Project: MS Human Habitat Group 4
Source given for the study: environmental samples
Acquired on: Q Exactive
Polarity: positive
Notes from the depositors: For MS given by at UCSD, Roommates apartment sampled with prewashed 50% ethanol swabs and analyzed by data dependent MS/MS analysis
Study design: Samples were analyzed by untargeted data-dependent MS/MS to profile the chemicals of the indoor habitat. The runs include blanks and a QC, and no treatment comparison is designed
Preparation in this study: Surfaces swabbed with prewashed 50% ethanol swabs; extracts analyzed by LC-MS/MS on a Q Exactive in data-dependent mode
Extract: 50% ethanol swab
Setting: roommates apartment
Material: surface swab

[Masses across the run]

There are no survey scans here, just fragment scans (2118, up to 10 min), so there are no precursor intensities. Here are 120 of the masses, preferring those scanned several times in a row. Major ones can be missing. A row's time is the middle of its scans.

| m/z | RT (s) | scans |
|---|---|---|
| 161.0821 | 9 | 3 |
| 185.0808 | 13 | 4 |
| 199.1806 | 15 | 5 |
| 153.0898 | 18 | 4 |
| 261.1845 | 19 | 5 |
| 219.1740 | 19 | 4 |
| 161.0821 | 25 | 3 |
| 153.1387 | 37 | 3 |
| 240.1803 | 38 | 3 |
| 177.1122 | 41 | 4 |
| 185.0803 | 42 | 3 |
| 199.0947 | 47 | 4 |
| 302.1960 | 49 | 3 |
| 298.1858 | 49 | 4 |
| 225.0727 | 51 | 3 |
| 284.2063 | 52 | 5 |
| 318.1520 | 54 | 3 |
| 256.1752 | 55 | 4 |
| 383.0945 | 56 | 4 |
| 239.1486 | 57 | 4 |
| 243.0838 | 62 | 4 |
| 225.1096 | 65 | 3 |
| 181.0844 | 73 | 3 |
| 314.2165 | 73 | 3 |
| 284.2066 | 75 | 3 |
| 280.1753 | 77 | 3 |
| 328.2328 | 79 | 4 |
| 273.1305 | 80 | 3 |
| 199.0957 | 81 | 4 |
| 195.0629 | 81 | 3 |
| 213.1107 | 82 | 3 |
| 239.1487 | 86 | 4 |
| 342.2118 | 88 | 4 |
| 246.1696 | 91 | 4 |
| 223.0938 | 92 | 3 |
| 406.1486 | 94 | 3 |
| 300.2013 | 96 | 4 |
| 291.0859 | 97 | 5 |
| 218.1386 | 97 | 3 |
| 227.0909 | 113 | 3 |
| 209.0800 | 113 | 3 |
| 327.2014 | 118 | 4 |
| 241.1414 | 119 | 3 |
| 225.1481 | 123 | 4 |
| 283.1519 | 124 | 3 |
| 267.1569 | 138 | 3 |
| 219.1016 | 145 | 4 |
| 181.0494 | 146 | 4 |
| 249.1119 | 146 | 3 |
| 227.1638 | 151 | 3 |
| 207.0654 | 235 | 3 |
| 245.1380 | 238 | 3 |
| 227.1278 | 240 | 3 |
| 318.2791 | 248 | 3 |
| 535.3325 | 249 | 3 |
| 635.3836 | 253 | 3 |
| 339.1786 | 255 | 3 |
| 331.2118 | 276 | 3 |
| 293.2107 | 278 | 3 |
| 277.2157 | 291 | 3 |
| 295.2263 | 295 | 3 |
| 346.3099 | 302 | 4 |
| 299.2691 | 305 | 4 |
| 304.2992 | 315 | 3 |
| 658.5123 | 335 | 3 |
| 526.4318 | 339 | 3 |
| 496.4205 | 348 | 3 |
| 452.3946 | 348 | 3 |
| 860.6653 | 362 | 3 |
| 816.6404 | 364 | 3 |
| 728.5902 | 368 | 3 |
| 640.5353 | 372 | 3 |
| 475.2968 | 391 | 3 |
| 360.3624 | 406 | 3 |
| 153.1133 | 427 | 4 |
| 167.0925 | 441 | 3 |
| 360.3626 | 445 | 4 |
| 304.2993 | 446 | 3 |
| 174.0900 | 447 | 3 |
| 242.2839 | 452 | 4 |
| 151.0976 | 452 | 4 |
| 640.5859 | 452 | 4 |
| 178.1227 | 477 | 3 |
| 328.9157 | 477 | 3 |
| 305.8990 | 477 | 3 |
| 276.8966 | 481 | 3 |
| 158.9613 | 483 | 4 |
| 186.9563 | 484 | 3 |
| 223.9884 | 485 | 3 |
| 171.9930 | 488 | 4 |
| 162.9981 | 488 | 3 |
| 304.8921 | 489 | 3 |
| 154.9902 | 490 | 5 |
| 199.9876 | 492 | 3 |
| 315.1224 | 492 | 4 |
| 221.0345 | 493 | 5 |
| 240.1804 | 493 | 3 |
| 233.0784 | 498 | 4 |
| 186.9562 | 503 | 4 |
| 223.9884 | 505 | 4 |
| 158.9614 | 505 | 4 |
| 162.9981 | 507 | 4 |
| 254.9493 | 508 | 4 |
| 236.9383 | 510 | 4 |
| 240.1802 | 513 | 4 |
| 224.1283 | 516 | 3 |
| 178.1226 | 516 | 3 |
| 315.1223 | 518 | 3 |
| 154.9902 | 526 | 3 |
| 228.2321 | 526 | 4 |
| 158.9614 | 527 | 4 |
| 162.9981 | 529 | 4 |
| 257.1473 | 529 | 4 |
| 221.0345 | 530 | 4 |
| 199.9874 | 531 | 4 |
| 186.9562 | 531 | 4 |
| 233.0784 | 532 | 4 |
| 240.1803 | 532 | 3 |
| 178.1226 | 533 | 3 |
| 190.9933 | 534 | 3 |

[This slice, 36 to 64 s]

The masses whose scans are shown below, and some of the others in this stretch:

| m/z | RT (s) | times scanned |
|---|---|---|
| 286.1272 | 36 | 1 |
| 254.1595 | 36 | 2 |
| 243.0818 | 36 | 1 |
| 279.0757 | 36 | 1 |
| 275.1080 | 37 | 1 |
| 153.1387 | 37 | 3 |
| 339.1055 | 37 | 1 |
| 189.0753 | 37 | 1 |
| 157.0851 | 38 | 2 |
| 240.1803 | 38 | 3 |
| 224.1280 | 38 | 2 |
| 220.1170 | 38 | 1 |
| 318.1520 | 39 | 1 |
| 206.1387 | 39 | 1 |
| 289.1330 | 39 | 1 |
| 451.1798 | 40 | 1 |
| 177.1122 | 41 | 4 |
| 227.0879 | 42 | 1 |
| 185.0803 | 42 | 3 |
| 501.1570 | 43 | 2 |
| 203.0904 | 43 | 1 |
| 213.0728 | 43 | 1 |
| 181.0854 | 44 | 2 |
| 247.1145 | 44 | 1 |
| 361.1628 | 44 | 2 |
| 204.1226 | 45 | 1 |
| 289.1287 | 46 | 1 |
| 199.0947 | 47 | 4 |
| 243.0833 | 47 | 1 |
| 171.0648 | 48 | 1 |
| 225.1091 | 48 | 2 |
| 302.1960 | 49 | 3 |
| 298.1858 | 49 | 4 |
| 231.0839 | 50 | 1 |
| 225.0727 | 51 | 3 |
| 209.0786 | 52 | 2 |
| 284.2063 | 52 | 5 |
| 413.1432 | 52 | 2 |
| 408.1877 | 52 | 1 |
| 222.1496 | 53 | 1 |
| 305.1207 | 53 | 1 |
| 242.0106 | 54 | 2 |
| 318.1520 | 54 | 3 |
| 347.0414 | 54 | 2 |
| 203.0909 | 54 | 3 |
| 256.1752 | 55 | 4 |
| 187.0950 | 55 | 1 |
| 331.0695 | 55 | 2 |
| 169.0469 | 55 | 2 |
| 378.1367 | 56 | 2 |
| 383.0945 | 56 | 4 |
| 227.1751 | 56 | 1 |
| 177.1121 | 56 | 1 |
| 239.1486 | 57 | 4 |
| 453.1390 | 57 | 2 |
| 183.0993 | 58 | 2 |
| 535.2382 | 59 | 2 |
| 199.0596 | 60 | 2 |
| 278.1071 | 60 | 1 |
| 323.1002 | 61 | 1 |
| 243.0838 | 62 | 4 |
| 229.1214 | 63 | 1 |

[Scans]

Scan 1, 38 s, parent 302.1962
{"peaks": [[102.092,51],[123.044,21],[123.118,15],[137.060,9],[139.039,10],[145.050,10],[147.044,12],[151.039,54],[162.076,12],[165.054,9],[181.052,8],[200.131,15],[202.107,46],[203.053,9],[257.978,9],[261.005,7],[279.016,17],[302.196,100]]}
Ion formula probably C15H28NO5+. (p = 0.56).
Chance of each structure for C15H27NO5 [M+H]+: CC1(C)CC(O)CC(C)(C)N1CCOC(=O)CCC(=O)O, p=0.22; CC1(C)CC(O)CC(C)(C)N1CCOC(=O)CCOC=O, p=0.08; other, p=0.70
Annotated peaks: 102.092: C5H12NO+; 123.044: C7H7O2+; 137.060: C8H9O2+; 139.039: C7H7O3+; 145.050: C6H9O4+; 147.044: C9H7O2+; 151.039: C8H7O3+; 162.076: C6H12NO4+; 165.054: C9H9O3+; 202.107: C9H16NO4+; 302.196: C15H28NO5+ precursor

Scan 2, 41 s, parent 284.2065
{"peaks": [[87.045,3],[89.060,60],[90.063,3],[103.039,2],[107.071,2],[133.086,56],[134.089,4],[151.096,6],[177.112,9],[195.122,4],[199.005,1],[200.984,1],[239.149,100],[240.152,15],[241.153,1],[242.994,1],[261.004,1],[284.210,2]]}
[M+NH4]+ of C12H26O6; best candidate, uncertain: 3,6,9,12,15-Pentaoxaheptadecan-1-ol, CCOCCOCCOCCOCCOCCO. (p = 0.55). Class: Organooxygen compounds.
Chance of each structure for C12H26O6 [M+NH4]+: 3,6,9,12,15-Pentaoxaheptadecan-1-ol, CCOCCOCCOCCOCCOCCO, p=0.55; other, p=0.45
Annotated peaks: 89.060: C4H9O2+; 151.096: C6H15O4+; 195.122: C8H19O5+ loss of C4H11NO; 239.149: C10H23O6+ loss of C2H7N; 284.210: C12H30NO6+ precursor

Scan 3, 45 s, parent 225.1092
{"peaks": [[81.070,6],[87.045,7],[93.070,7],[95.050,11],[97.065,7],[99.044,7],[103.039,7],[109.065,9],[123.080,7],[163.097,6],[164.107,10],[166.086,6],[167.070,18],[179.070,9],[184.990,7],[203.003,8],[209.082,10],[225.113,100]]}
Low-mass fragments fit 103.039 C4H7O3+, 99.044 C5H7O2+, 97.065 C6H9O+, 87.045 C4H7O2+, 81.070 C6H9+.

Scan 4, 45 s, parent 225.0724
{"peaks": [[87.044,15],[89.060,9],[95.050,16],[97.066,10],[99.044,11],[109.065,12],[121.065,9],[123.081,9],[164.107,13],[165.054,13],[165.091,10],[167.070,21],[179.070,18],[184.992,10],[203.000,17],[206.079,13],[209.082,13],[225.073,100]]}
Ion formula probably C9H14NaO5+. This ion alone may not settle the call.

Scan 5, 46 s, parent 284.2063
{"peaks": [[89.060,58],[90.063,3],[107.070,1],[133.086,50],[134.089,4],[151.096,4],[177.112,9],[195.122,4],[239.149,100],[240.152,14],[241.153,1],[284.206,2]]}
[M+NH4]+ of C12H26O6; best candidate, uncertain: 3,6,9,12,15-Pentaoxaheptadecan-1-ol, CCOCCOCCOCCOCCOCCO. (p = 0.55). Class: Organooxygen compounds.
Chance of each structure for C12H26O6 [M+NH4]+: 3,6,9,12,15-Pentaoxaheptadecan-1-ol, CCOCCOCCOCCOCCOCCO, p=0.55; other, p=0.45
Annotated peaks: 89.060: C4H9O2+; 151.096: C6H15O4+; 195.122: C8H19O5+ loss of C4H11NO; 239.149: C10H23O6+ loss of C2H7N; 284.206: C12H30NO6+ precursor

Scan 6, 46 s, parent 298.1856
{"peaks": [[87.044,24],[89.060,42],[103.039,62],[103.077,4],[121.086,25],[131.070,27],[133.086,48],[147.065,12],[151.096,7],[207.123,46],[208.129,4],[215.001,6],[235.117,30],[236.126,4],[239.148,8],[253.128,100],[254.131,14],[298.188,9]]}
Ion C12H28NO7+, likely [M+NH4]+ of C12H24O7; structure open. (p = 0.97). Class: Carboxylic acids and derivatives.
Chance of each structure for C12H24O7 [M+NH4]+: CCOC(=O)COCCOCCOCCOCCO, p=0.48; other, p=0.52
Annotated peaks: 87.044: C4H7O2+; 89.060: C4H9O2+; 103.039: C4H7O3+; 121.086: C5H13O3+; 131.070: C6H11O3+; 147.065: C6H11O4+; 151.096: C6H15O4+; 207.123: C9H19O5+ loss of C3H9NO2; 235.117: C10H19O6+; 239.148: C10H23O6+ loss of C2H5NO; 253.128: C10H21O7+ loss of C2H7N; 298.188: C12H28NO7+ precursor

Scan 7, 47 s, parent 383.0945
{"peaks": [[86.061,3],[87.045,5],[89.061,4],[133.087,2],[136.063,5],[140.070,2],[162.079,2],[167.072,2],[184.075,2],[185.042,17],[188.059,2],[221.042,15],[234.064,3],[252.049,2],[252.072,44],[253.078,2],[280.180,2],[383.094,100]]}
Ion formula probably C15H20NaO10+.

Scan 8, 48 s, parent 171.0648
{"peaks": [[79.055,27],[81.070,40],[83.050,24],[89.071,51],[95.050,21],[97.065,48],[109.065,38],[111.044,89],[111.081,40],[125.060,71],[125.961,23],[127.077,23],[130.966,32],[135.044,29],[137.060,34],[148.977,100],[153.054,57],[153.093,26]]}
Ion C8H11O4+, likely [M+H]+ of C8H10O4; structure open. (p = 0.79).
Annotated peaks: 79.055: C6H7+ loss of C2H4O4; 81.070: C6H9+ loss of C2H2O4; 83.050: C5H7O+ loss of C3H4O3; 95.050: C6H7O+ loss of C2H4O3; 97.065: C6H9O+ loss of C2H2O3; 109.065: C7H9O+ loss of CH2O3; 111.044: C6H7O2+ loss of C2H4O2; 125.060: C7H9O2+ loss of CH2O2; 135.044: C8H7O2+ loss of 2 H2O; 153.054: C8H9O3+ loss of H2O

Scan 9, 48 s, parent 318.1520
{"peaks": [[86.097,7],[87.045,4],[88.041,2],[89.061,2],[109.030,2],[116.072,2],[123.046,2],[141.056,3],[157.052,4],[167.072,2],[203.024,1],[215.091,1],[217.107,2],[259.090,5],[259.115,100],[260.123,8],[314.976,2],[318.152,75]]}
Low-mass fragments fit 86.097 C5H12N+. Ranked ion formulas (unconfirmed): C18H24NO2S+, score 0.34.

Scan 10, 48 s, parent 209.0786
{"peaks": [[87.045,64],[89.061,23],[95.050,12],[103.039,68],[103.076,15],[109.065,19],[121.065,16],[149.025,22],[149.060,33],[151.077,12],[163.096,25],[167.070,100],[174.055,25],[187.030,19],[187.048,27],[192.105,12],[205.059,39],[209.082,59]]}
Low-mass fragments fit 109.065 C7H9O+, 103.076 C5H11O2+, 103.039 C4H7O3+, 87.045 C4H7O2+.

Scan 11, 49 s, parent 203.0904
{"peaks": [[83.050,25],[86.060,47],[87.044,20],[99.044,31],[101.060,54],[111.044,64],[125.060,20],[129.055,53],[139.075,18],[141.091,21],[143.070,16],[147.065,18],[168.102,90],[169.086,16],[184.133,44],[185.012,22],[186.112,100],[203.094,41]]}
Ion formula probably C9H15O5+. A better scan would help confirm this. (p = 0.89).
Annotated peaks: 83.050: C5H7O+; 87.044: C4H7O2+; 99.044: C5H7O2+; 101.060: C5H9O2+; 111.044: C6H7O2+ loss of C3H8O3; 125.060: C7H9O2+ loss of C2H6O3; 129.055: C6H9O3+ loss of C3H6O2; 139.075: C8H11O2+ loss of CH2O2 + H2O; 141.091: C8H13O2+ loss of CH2O3; 143.070: C7H11O3+ loss of C2H4O2; 147.065: C6H11O4+ loss of C3H4O; 203.094: C9H15O5+ precursor

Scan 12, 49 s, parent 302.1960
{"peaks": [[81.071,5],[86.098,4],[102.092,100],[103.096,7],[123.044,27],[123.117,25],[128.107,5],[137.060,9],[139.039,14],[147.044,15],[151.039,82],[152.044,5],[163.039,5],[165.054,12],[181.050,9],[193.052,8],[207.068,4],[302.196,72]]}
[M+H]+ of C15H27NO5; best candidate, uncertain: CC1(C)CC(OC(=O)CCC(=O)O)CC(C)(C)N1CCO. (p = 0.70).
Chance of each structure for C15H27NO5 [M+H]+: CC1(C)CC(OC(=O)CCC(=O)O)CC(C)(C)N1CCO, p=0.70; other, p=0.30
Annotated peaks: 102.092: C5H12NO+; 123.044: C7H7O2+; 123.117: C9H15+; 128.107: C7H14NO+; 137.060: C8H9O2+; 139.039: C7H7O3+; 147.044: C9H7O2+; 151.039: C8H7O3+; 163.039: C9H7O3+; 165.054: C9H9O3+; 302.196: C15H28NO5+ precursor

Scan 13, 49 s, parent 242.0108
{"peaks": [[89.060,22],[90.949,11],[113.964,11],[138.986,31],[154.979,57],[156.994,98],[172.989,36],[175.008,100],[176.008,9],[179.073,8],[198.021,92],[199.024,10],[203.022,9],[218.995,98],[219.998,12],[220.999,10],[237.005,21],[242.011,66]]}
Likely iron adduct ion: FeC8H12NO4+. (p = 0.91)

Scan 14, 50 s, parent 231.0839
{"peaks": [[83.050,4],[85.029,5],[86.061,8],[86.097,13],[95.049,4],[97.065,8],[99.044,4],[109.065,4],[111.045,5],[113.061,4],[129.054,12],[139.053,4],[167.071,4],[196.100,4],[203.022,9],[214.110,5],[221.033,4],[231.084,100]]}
Low-mass fragments fit 95.049 C6H7O+, 86.061 C4H8NO+.

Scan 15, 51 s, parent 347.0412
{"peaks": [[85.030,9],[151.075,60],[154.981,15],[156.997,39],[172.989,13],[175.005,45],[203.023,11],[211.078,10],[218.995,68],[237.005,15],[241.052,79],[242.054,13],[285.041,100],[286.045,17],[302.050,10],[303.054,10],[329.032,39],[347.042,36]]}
Reads as metal adduct ion. (p = 0.59)

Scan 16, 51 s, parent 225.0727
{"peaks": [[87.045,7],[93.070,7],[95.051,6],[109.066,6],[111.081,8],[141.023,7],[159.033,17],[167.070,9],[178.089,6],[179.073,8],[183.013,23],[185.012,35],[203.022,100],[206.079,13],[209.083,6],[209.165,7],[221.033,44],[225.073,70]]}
Composition C9H14NaO5+; not identified further. This ion alone may not settle the call. Much of the strong signal is not assigned to this ion.

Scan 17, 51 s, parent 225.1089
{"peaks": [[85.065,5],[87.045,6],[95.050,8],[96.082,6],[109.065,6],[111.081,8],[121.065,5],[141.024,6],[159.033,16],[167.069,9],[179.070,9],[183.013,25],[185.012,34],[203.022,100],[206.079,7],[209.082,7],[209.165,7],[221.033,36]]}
Low-mass fragments fit 111.081 C7H11O+, 87.045 C4H7O2+, 85.065 C5H9O+.

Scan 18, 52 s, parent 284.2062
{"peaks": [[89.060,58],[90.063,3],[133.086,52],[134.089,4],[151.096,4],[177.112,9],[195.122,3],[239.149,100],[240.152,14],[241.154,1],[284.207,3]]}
[M+NH4]+ of C12H26O6; best candidate, uncertain: 3,6,9,12,15-Pentaoxaheptadecan-1-ol, CCOCCOCCOCCOCCOCCO. (p = 0.55). Class: Organooxygen compounds.
Chance of each structure for C12H26O6 [M+NH4]+: 3,6,9,12,15-Pentaoxaheptadecan-1-ol, CCOCCOCCOCCOCCOCCO, p=0.55; other, p=0.45
Annotated peaks: 89.060: C4H9O2+; 151.096: C6H15O4+; 239.149: C10H23O6+ loss of C2H7N; 284.207: C12H30NO6+ precursor

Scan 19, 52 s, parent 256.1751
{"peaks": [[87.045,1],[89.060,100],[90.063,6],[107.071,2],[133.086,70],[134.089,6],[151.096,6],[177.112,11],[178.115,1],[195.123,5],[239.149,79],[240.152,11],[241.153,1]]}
pentaethylene glycol, OCCOCCOCCOCCOCCO; C10H22O6, [M+NH4]+. No standard was run. (p = 0.91). Class: Organooxygen compounds.
Chance of each structure for C10H22O6 [M+NH4]+: pentaethylene glycol, OCCOCCOCCOCCOCCO, p=0.91; other, p=0.09
Annotated peaks: 89.060: C4H9O2+; 151.096: C6H15O4+; 177.112: C8H17O4+; 195.123: C8H19O5+ loss of C2H7NO; 239.149: C10H23O6+ loss of NH3

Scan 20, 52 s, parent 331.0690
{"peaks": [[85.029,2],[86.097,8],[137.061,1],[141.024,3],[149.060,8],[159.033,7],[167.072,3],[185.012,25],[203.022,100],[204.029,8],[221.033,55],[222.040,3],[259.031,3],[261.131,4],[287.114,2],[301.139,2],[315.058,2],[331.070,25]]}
Losses from the precursor: C6H10O4 to 185.012. Low-mass fragments fit 86.097 C5H12N+. Ranked ion formulas (unconfirmed): C13H16ClN2O6+, score 0.11.

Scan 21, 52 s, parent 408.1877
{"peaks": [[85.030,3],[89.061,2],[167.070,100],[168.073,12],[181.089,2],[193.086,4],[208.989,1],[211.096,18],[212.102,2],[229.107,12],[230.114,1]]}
[M+NH4]+ of C17H26O10; a weak lead is COc1cc(CC(O)CO)cc(OC)c1OC1OC(CO)C(O)C(O)C1O or something close to it. (p = 0.53).
Annotated peaks: 167.070: C9H11O3+; 193.086: C11H13O3+; 211.096: C11H15O4+; 229.107: C11H17O5+

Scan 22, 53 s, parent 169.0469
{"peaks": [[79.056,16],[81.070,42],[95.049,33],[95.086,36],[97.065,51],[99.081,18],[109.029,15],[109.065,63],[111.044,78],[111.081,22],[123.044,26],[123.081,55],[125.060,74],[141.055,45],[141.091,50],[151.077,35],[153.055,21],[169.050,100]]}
Low-mass fragments fit 97.065 C6H9O+.

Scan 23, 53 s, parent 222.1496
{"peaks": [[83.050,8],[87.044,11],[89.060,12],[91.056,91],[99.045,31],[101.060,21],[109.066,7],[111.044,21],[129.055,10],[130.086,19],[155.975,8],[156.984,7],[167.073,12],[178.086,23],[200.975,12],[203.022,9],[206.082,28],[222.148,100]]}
Ion formula probably C13H20NO2+.

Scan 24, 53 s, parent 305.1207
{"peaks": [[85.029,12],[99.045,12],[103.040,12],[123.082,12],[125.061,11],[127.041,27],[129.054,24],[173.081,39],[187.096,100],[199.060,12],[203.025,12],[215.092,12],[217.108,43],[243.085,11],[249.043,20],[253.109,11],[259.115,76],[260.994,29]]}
Low-mass fragments fit 103.040 C4H7O3+.

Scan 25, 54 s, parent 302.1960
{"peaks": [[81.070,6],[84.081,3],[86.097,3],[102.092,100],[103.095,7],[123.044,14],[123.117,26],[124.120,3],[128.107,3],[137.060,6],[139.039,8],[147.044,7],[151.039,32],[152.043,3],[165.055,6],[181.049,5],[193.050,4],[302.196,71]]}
[M+H]+ of C15H27NO5, probably CC1(C)CC(OC(=O)CCC(=O)O)CC(C)(C)N1CCO. (p = 0.71).
Chance of each structure for C15H27NO5 [M+H]+: CC1(C)CC(OC(=O)CCC(=O)O)CC(C)(C)N1CCO, p=0.71; other, p=0.29
Annotated peaks: 81.070: C6H9+; 102.092: C5H12NO+; 123.044: C7H7O2+; 123.117: C9H15+; 137.060: C8H9O2+; 139.039: C7H7O3+; 147.044: C9H7O2+; 151.039: C8H7O3+; 165.055: C9H9O3+; 302.196: C15H28NO5+ precursor

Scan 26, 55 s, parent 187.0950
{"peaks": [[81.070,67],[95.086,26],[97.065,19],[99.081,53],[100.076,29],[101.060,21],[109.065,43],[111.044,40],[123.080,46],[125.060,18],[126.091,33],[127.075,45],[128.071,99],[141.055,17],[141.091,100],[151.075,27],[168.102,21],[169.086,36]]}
Losses from the precursor: H2O to 169.086, CH2O2 to 141.091, C2H4O2 to 127.075, CH2O2 + H2O to 123.080. Low-mass fragments fit 141.055 C7H9O3+, 111.044 C6H7O2+, 109.065 C7H9O+, 101.060 C5H9O2+, 99.081 C6H11O+, 97.065 C6H9O+, 95.086 C7H11+.

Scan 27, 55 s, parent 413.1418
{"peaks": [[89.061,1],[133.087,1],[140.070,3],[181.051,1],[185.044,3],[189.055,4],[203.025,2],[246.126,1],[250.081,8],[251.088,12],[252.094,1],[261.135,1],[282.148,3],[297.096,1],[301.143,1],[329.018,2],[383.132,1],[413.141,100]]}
Comes out with scan 21, and together they fit one molecule, C17H26O10, as [M+NH4]+ there and [M+Na]+ here. [M+Na]+ of C17H26O10; a weak lead is COc1cc(CC(O)CO)cc(OC)c1OC1OC(CO)C(O)C(O)C1O or something close to it. (p = 0.63).
Annotated peaks: 89.061: C4H9O2+; 181.051: C9H9O4+; 185.044: C8H9O5+; 189.055: C11H9O3+; 250.081: C11H15NaO5+•; 251.088: C11H16NaO5+; 282.148: C15H22O5+•; 297.096: C12H18NaO7+; 383.132: C16H24NaO9+ loss of CH2O; 413.141: C17H26NaO10+ precursor

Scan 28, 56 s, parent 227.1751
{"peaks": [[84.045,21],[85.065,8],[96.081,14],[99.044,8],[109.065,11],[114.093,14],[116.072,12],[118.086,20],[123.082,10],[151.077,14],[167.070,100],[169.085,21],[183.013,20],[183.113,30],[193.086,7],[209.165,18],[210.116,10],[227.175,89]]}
Composition C12H23N2O2+; not identified further. A better scan would help confirm this.

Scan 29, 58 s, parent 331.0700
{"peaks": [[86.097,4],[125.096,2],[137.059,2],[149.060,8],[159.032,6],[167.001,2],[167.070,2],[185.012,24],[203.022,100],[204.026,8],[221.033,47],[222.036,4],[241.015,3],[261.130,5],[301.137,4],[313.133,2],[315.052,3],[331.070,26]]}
Losses from the precursor: C6H10O4 to 185.012. Ranked ion formulas (unconfirmed): C11H15N4O6S+, score 0.34.

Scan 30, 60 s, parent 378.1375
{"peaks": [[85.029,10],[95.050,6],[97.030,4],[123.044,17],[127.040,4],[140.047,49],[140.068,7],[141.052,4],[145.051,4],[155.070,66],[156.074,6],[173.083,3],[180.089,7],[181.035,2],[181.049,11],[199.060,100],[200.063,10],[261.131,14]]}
[M+NH4]+ of C15H20O10: Glucosyringic acid, COc1cc(C(=O)O)cc(OC)c1OC1OC(CO)C(O)C(O)C1O, or an isomer much like it. (p = 0.94). Class: Tannins.
Chance of each structure for C15H20O10 [M+NH4]+: Glucosyringic acid, COc1cc(C(=O)O)cc(OC)c1OC1OC(CO)C(O)C(O)C1O, p=0.40; Benzoic acid + 1O, 2MeO, O-Hex, COc1cc(C(=O)OC2OC(CO)C(O)C(O)C2O)cc(OC)c1O, p=0.12; other, p=0.48
Annotated peaks: 85.029: C4H5O2+; 95.050: C6H7O+; 123.044: C7H7O2+; 140.047: C7H8O3+•; 155.070: C8H11O3+; 181.049: C9H9O4+; 199.060: C9H11O5+

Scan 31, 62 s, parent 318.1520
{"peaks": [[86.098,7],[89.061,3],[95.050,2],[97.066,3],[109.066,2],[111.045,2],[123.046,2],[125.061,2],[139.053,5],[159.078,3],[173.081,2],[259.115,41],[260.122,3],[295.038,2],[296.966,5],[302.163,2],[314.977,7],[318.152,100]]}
Ranked ion formulas (unconfirmed): C18H24NO2S+, score 0.09.

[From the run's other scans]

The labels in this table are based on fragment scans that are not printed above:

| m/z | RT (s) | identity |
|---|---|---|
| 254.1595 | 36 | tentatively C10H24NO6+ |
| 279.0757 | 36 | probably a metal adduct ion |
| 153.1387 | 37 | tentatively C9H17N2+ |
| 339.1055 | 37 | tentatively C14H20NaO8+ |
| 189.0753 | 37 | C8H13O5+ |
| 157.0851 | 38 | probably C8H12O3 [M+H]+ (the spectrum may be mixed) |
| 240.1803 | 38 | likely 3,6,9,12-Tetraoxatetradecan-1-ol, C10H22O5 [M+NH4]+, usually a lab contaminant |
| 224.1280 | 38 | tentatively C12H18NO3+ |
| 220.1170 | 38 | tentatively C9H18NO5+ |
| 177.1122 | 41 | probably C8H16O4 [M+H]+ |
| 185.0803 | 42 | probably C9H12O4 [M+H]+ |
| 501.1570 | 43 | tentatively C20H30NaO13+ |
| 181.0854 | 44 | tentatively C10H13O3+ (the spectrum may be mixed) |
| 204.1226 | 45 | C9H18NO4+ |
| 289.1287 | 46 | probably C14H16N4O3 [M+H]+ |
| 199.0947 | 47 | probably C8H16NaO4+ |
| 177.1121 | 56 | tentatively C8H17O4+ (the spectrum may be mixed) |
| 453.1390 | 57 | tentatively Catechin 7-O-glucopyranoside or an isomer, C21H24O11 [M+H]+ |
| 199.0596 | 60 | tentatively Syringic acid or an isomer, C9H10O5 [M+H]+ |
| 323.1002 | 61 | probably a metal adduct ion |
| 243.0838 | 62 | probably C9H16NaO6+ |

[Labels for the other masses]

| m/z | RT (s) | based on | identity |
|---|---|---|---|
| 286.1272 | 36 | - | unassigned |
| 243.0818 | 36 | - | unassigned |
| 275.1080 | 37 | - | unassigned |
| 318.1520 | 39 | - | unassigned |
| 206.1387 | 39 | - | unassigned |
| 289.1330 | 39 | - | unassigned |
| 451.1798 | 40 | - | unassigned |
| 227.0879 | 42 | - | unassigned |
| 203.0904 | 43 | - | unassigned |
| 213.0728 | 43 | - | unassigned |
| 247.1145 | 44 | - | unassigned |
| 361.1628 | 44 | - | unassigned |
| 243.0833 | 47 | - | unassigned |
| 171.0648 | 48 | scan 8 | probably C8H10O4 [M+H]+ |
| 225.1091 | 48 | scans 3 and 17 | unassigned |
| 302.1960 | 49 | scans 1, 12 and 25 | likely CC1(C)CC(OC(=O)CCC(=O)O)CC(C)(C)N1CCO, C15H27NO5 [M+H]+, usually a lab contaminant |
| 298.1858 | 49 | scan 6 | probably C12H24O7 [M+NH4]+ |
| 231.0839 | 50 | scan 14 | unassigned |
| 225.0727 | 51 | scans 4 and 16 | tentatively C9H14NaO5+ |
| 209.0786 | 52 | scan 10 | unassigned |
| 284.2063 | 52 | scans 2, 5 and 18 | tentatively 3,6,9,12,15-Pentaoxaheptadecan-1-ol, C12H26O6 [M+NH4]+, usually a lab contaminant |
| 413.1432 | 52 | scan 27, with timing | probably [M+Na]+ of the molecule that gives 408.1877 (tentatively COc1cc(CC(O)CO)cc(OC)c1OC1OC(CO)C(O)C(O)C1O or an isomer) |
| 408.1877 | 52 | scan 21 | tentatively COc1cc(CC(O)CO)cc(OC)c1OC1OC(CO)C(O)C(O)C1O or an isomer, C17H26O10 [M+NH4]+ |
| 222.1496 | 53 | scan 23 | tentatively C13H20NO2+ |
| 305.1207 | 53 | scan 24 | unassigned |
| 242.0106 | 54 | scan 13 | probably an iron adduct ion |
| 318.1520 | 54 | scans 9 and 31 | unassigned |
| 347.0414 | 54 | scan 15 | probably a metal adduct ion |
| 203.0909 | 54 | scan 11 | tentatively C9H15O5+ |
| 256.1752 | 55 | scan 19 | pentaethylene glycol, C10H22O6 [M+NH4]+, usually a lab contaminant |
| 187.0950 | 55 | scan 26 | unassigned |
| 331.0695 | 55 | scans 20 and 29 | unassigned |
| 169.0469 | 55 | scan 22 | unassigned |
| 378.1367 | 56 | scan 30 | Glucosyringic acid or an isomer, C15H20O10 [M+NH4]+ |
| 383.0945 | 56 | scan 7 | tentatively C15H20NaO10+ |
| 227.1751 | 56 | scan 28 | probably C12H23N2O2+ |
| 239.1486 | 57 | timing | probably [M+H]+ of the molecule that gives 256.1752 (pentaethylene glycol), usually a lab contaminant |
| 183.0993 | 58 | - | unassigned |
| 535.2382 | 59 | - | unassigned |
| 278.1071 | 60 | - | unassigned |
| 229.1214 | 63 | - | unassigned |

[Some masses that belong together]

- At 52 s, 2 masses probably come from one molecule, tentatively COc1cc(CC(O)CO)cc(OC)c1OC1OC(CO)C(O)C(O)C1O or an isomer (C17H26O10): 408.1877 [M+NH4]+ and 413.1432 [M+Na]+.
- At 55 s, 2 masses probably come from one molecule, pentaethylene glycol (C10H22O6), usually a lab contaminant: 256.1752 [M+NH4]+ and 239.1486 [M+H]+.